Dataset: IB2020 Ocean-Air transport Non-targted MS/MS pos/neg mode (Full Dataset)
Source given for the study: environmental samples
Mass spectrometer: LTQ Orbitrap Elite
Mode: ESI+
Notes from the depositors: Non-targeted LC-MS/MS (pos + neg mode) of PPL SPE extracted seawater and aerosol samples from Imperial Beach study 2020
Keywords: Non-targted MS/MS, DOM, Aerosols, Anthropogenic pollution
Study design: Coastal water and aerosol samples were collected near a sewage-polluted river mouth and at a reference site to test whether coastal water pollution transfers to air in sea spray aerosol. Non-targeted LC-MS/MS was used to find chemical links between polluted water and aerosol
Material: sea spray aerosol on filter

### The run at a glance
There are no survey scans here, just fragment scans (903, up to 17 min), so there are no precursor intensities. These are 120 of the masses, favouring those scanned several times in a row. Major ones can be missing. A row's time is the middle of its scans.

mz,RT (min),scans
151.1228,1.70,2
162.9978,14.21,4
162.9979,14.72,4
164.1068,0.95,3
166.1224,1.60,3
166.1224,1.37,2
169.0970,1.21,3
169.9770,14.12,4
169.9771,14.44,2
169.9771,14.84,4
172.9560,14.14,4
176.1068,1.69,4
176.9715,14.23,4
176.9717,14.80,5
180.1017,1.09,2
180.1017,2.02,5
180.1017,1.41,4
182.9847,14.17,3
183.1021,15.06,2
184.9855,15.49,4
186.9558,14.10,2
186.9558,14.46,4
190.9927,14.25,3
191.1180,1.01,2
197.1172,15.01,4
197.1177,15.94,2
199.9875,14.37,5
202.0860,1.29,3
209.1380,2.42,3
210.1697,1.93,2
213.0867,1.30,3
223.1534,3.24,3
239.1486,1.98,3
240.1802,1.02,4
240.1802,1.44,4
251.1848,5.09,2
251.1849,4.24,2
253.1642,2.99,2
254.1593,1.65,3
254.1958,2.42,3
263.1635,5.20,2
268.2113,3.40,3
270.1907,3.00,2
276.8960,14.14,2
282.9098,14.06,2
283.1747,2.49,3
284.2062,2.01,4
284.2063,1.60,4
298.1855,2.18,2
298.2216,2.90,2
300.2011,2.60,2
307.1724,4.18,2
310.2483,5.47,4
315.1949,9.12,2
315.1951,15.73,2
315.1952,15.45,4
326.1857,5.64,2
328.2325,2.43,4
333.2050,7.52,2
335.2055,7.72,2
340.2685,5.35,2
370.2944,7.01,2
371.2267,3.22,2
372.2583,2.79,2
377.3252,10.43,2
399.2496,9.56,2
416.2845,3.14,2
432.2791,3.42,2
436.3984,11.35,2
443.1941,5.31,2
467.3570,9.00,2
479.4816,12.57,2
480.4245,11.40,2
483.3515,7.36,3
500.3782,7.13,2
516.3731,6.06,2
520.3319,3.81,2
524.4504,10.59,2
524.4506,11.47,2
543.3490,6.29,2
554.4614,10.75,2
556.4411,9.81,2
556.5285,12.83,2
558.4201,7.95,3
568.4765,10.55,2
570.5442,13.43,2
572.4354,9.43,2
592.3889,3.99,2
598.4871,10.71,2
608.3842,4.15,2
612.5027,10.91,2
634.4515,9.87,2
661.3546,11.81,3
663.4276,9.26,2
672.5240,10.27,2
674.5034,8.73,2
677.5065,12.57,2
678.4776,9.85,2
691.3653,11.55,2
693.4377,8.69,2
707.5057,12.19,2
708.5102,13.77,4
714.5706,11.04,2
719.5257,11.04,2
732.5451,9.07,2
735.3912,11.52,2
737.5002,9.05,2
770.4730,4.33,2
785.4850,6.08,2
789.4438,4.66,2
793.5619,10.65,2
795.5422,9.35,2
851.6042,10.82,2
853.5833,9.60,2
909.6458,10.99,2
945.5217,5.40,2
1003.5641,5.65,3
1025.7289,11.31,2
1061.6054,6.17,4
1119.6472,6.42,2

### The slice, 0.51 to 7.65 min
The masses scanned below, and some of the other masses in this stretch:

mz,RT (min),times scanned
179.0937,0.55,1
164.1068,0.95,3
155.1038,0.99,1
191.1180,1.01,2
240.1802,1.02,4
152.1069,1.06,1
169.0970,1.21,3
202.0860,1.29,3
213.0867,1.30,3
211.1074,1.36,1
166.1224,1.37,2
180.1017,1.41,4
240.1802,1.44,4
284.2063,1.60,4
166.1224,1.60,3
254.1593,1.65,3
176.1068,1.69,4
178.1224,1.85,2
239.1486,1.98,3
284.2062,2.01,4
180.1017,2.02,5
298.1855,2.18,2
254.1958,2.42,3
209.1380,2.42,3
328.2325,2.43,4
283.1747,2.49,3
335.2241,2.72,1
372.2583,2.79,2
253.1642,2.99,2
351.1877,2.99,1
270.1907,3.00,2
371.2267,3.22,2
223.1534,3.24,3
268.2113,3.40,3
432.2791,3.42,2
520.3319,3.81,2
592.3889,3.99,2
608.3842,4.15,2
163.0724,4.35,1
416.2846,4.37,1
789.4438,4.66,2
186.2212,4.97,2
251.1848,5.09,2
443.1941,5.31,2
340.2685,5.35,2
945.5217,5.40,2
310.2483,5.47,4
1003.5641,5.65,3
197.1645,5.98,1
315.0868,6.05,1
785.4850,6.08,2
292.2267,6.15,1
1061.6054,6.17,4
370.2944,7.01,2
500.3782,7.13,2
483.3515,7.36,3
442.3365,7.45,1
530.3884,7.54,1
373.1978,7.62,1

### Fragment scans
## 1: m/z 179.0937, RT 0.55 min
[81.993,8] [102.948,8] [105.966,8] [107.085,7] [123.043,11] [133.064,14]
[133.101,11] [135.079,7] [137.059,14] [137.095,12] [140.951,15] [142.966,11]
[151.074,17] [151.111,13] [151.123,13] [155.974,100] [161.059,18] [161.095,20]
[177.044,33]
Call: Low-mass fragments fit 137.095 C9H13O+, 133.101 C10H13+, 123.043 C7H7O2+, 107.085 C8H11+.

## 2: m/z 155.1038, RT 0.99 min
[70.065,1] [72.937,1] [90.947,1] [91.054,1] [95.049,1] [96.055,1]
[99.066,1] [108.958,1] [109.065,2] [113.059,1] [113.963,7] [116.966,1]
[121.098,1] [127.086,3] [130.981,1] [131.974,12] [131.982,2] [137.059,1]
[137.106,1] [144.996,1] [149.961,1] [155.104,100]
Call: Low-mass fragments fit 127.086 C6H11N2O+, 109.065 C7H9O+, 99.066 C3H7N4+, 96.055 C4H6N3+, 95.049 C6H7O+.

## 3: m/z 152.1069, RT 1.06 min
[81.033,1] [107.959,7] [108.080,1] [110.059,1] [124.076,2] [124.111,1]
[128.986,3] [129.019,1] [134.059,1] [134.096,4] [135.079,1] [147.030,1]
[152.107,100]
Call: Ion formula C9H14NO+; adduct and structure open. This scan alone may not settle the call.

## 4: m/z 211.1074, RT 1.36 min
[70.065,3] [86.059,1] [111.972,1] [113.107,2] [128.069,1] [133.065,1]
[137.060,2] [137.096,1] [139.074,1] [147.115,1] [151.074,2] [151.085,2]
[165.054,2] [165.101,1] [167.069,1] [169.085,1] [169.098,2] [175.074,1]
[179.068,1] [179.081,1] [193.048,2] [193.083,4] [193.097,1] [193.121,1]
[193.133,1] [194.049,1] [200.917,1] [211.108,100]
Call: Ion formula C10H15N2O3+; adduct and structure open. Likely class: Carboxylic acids and derivatives.
Possible structures for C10H14N2O3 [M+H]+ (probability):
- Cyclic-Pro-hyp, O=C1C2CC(O)CN2C(=O)C2CCCN12: 7%
- Pelopurin A, O=C1C2CCCN2C(=O)C2(O)CCCN12: 6%
- not listed: 87%
Assigned peaks:
- m/z 211.108 precursor
- m/z 193.097 C10H13N2O2+
- m/z 179.081 C9H11N2O2+
- m/z 169.098 C8H13N2O2+
- m/z 169.085 C9H13O3+
- m/z 167.069 C9H11O3+
- m/z 165.101 C9H13N2O+
- m/z 165.054 C9H9O3+
- m/z 151.085 C8H11N2O+
- m/z 151.074 C9H11O2+
- m/z 139.074 C8H11O2+
- m/z 137.096 C9H13O+
- m/z 137.060 C8H9O2+
- m/z 133.065 C9H9O+
- m/z 113.107 C6H13N2+
- m/z 86.059 C4H8NO+
- m/z 70.065 C4H8N+

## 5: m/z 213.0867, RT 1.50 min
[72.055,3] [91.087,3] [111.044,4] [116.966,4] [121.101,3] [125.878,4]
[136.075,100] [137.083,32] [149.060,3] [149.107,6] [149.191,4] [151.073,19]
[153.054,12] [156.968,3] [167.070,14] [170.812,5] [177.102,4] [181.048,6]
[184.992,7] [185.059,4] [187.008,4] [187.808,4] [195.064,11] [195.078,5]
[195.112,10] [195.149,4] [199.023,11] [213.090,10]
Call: Tentative formulas, best first: C9H13N2O4+, score 0.80. The first would be C9H12N2O4 as [M+H]+. Assuming C9H13N2O4+: fragments: 153.054 C8H9O3+, 136.075 C8H10NO+.

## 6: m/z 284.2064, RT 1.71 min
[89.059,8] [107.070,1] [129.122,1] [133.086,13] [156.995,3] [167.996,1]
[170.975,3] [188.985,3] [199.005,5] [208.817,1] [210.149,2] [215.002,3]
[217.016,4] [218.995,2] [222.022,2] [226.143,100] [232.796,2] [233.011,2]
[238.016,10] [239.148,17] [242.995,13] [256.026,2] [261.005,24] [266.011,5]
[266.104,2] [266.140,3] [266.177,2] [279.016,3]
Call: Ion formula C12H30NO6+; adduct and structure open. This scan alone may not settle the call. Much of the strong signal is not assigned to this ion.

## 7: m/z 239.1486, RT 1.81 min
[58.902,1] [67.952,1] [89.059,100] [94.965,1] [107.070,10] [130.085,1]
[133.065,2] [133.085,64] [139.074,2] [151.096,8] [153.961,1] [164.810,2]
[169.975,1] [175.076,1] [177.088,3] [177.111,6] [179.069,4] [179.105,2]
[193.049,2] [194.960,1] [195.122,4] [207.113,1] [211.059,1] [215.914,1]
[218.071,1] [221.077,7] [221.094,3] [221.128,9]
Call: Tentatively pentaethylene glycol, OCCOCCOCCOCCOCCO (C10H22O6, [M+H]+). Likely class: Organooxygen compounds.
Possible structures for C10H22O6 [M+H]+ (probability):
- pentaethylene glycol, OCCOCCOCCOCCOCCO: 60%
- not listed: 40%
Assigned peaks:
- m/z 195.122 C8H19O5+
- m/z 177.111 C8H17O4+
- m/z 151.096 C6H15O4+
- m/z 133.085 C6H13O3+
- m/z 107.070 C4H11O3+
- m/z 89.059 C4H9O2+

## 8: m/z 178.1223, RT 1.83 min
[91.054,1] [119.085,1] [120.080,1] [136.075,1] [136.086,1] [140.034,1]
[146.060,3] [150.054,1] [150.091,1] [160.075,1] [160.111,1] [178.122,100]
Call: Ion formula C11H16NO+; adduct and structure open.

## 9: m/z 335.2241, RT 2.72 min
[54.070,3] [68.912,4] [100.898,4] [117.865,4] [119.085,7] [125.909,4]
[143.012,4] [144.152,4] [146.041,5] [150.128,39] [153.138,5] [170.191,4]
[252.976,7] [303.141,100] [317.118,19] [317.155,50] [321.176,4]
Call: Low-mass fragments fit 150.128 C10H16N+, 119.085 C9H11+.

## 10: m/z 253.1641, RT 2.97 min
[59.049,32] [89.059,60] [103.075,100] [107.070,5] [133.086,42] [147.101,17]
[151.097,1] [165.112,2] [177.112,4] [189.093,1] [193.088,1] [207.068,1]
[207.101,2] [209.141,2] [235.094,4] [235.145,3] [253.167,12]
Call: Level 2: 2,5,8,11,14-Pentaoxahexadecan-16-ol | C11H24O6 | [M+H]+ | COCCOCCOCCOCCOCCO. Compound class: Organic oxygen compounds > Organooxygen compounds.
Assigned peaks:
- m/z 177.112 C8H17O4+
- m/z 147.101 C7H15O3+ from *CCOCCOCCOC
- m/z 133.086 C6H13O3+
- m/z 103.075 C5H11O2+ from *CCOCCOC
- m/z 89.059 C4H9O2+
- m/z 59.049 C3H7O+

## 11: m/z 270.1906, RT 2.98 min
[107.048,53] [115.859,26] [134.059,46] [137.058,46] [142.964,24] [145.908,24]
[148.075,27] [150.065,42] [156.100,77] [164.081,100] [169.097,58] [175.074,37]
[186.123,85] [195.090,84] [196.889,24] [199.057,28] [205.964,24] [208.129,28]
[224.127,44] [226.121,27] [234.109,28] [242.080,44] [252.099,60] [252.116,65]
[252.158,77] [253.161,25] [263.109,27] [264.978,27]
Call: Elutes with scan 10, and together they fit one molecule, C11H24O6, as [M+H]+ there and [M+NH4]+ here. The ion is then C11H28NO6+.

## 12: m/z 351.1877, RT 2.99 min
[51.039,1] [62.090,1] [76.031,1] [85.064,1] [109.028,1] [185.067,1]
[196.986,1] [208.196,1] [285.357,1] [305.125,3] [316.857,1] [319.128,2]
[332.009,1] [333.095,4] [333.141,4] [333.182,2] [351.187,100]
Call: Low-mass fragments fit 109.028 C6H5O2+, 85.064 C5H9O+.

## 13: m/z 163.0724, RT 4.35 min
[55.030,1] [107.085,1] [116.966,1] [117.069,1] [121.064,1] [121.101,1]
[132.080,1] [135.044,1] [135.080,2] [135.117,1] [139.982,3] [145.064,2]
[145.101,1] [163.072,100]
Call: Low-mass fragments fit 121.064 C8H9O+, 107.085 C8H11+.

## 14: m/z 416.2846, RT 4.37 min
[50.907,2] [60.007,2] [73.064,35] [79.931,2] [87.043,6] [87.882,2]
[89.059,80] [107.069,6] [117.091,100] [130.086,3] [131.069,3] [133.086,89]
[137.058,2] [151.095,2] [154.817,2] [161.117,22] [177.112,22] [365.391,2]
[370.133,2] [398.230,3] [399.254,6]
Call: [M+NH4]+ of C18H38O9, probably 3,6,9,12,15,18,21,24-octaoxahexacosan-1-ol, CCOCCOCCOCCOCCOCCOCCOCCOCCO. Likely class: Organooxygen compounds.
Possible structures for C18H38O9 [M+NH4]+ (probability):
- 3,6,9,12,15,18,21,24-octaoxahexacosan-1-ol, CCOCCOCCOCCOCCOCCOCCOCCOCCO: 74%
- not listed: 26%
Assigned peaks:
- m/z 177.112 C8H17O4+
- m/z 161.117 C8H17O3+ from *CCOCCOCCOCC
- m/z 133.086 C6H13O3+
- m/z 117.091 C6H13O2+ from *CCOCCOCC
- m/z 107.069 C4H11O3+ from *OCCOCCO
- m/z 89.059 C4H9O2+
- m/z 87.043 C4H7O2+
- m/z 73.064 C4H9O+ from *CCOCC

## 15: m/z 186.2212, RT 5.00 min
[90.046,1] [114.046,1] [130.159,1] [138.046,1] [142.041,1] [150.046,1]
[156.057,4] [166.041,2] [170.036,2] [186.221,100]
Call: Ion formula C12H28N+; adduct and structure open. This scan alone may not settle the call.

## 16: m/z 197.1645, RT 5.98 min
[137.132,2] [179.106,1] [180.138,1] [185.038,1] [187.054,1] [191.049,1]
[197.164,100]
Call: Ion formula C11H21N2O+; adduct and structure open.

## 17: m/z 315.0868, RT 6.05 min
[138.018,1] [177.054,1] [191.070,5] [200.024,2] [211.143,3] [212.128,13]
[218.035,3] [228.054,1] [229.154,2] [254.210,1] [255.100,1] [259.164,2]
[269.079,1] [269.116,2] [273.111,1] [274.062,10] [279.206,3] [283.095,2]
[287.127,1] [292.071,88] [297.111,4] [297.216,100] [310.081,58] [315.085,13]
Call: Ion formula probably C15H17ClN2NaO2+. This ion alone may not settle the call. Much of the strong signal is not assigned to this ion.

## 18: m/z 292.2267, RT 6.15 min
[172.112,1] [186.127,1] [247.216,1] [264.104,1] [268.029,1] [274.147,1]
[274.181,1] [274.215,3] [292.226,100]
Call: Ion formula C18H30NO2+; adduct and structure open.

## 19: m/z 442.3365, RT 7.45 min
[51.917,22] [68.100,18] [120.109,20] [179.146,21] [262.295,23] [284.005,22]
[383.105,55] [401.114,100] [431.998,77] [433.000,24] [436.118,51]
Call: Ion formula C21H48NO8+; adduct and structure open. This scan alone may not settle the call.

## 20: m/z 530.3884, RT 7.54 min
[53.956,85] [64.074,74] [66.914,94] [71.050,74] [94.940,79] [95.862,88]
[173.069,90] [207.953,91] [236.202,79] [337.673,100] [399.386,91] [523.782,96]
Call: Ion formula C25H56NO10+; adduct and structure open. This scan alone may not settle the call.

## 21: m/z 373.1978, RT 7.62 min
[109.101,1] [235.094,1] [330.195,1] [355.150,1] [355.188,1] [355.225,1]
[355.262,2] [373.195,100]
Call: Ion C20H30NaO5+, likely [M+Na]+ of C20H30O5; structure open.

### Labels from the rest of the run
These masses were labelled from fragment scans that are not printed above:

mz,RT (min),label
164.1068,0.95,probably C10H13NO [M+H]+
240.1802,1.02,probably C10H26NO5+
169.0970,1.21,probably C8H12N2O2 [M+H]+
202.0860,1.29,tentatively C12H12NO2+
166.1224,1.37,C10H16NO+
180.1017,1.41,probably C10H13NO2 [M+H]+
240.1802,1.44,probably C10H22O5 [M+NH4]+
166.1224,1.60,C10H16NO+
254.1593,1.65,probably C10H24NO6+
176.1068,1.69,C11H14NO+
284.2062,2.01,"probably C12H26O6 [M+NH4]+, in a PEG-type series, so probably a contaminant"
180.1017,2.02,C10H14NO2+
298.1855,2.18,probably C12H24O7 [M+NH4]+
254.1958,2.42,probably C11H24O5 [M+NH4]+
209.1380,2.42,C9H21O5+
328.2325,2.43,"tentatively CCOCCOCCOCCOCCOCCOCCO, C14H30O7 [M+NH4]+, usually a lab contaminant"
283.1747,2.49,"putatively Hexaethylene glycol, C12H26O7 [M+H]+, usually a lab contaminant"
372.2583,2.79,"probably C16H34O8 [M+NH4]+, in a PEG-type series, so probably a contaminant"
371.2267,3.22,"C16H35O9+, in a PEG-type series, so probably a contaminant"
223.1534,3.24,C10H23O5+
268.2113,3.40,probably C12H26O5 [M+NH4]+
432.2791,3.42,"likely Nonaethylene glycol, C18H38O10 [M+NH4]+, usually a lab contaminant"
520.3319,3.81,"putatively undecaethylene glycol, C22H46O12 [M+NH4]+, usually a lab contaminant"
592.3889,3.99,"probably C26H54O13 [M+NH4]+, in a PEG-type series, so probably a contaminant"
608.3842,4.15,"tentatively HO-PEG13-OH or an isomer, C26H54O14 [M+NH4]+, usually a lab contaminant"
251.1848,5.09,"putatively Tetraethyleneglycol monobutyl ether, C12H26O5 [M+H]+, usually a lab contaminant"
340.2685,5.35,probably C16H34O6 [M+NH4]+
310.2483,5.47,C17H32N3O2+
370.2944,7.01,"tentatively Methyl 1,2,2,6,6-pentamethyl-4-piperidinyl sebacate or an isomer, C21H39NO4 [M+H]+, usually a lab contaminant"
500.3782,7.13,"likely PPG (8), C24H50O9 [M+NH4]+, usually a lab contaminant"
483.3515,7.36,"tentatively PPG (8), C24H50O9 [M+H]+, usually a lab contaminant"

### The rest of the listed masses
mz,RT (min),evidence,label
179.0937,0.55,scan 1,unknown
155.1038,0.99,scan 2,unknown
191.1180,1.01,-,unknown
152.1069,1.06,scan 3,probably C9H14NO+
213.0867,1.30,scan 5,unknown
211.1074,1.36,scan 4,C10H15N2O3+
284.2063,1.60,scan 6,probably C12H30NO6+ (the spectrum may be mixed)
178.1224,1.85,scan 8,probably C11H16NO+
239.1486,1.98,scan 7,"tentatively pentaethylene glycol, C10H22O6 [M+H]+, usually a lab contaminant"
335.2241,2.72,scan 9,unknown
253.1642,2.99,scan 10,"putatively 2,5,8,11,14-Pentaoxahexadecan-16-ol, C11H24O6 [M+H]+, usually a lab contaminant"
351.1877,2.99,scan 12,unknown
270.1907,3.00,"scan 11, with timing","probably [M+NH4]+ of the molecule that gives 253.1642 (putatively 2,5,8,11,14-Pentaoxahexadecan-16-ol), usually a lab contaminant"
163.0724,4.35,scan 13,unknown
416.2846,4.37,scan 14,"likely 3,6,9,12,15,18,21,24-octaoxahexacosan-1-ol, C18H38O9 [M+NH4]+, usually a lab contaminant"
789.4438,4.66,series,"probably a PEG-type polymer or detergent, in a series with steps of C2H4O"
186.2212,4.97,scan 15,probably C12H28N+
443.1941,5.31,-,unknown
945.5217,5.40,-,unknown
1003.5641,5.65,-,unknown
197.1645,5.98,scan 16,probably C11H21N2O+
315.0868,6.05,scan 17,tentatively C15H17ClN2NaO2+ (the spectrum may be mixed)
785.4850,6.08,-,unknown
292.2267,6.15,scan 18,probably C18H30NO2+
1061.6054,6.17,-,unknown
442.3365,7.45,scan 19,probably C21H48NO8+
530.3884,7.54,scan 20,probably C25H56NO10+
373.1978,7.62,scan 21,probably C20H30O5 [M+Na]+

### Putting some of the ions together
- At 2.99 min, 2 masses probably come from one molecule, putatively 2,5,8,11,14-Pentaoxahexadecan-16-ol (C11H24O6), usually a lab contaminant: 253.1642 [M+H]+ and 270.1907 [M+NH4]+.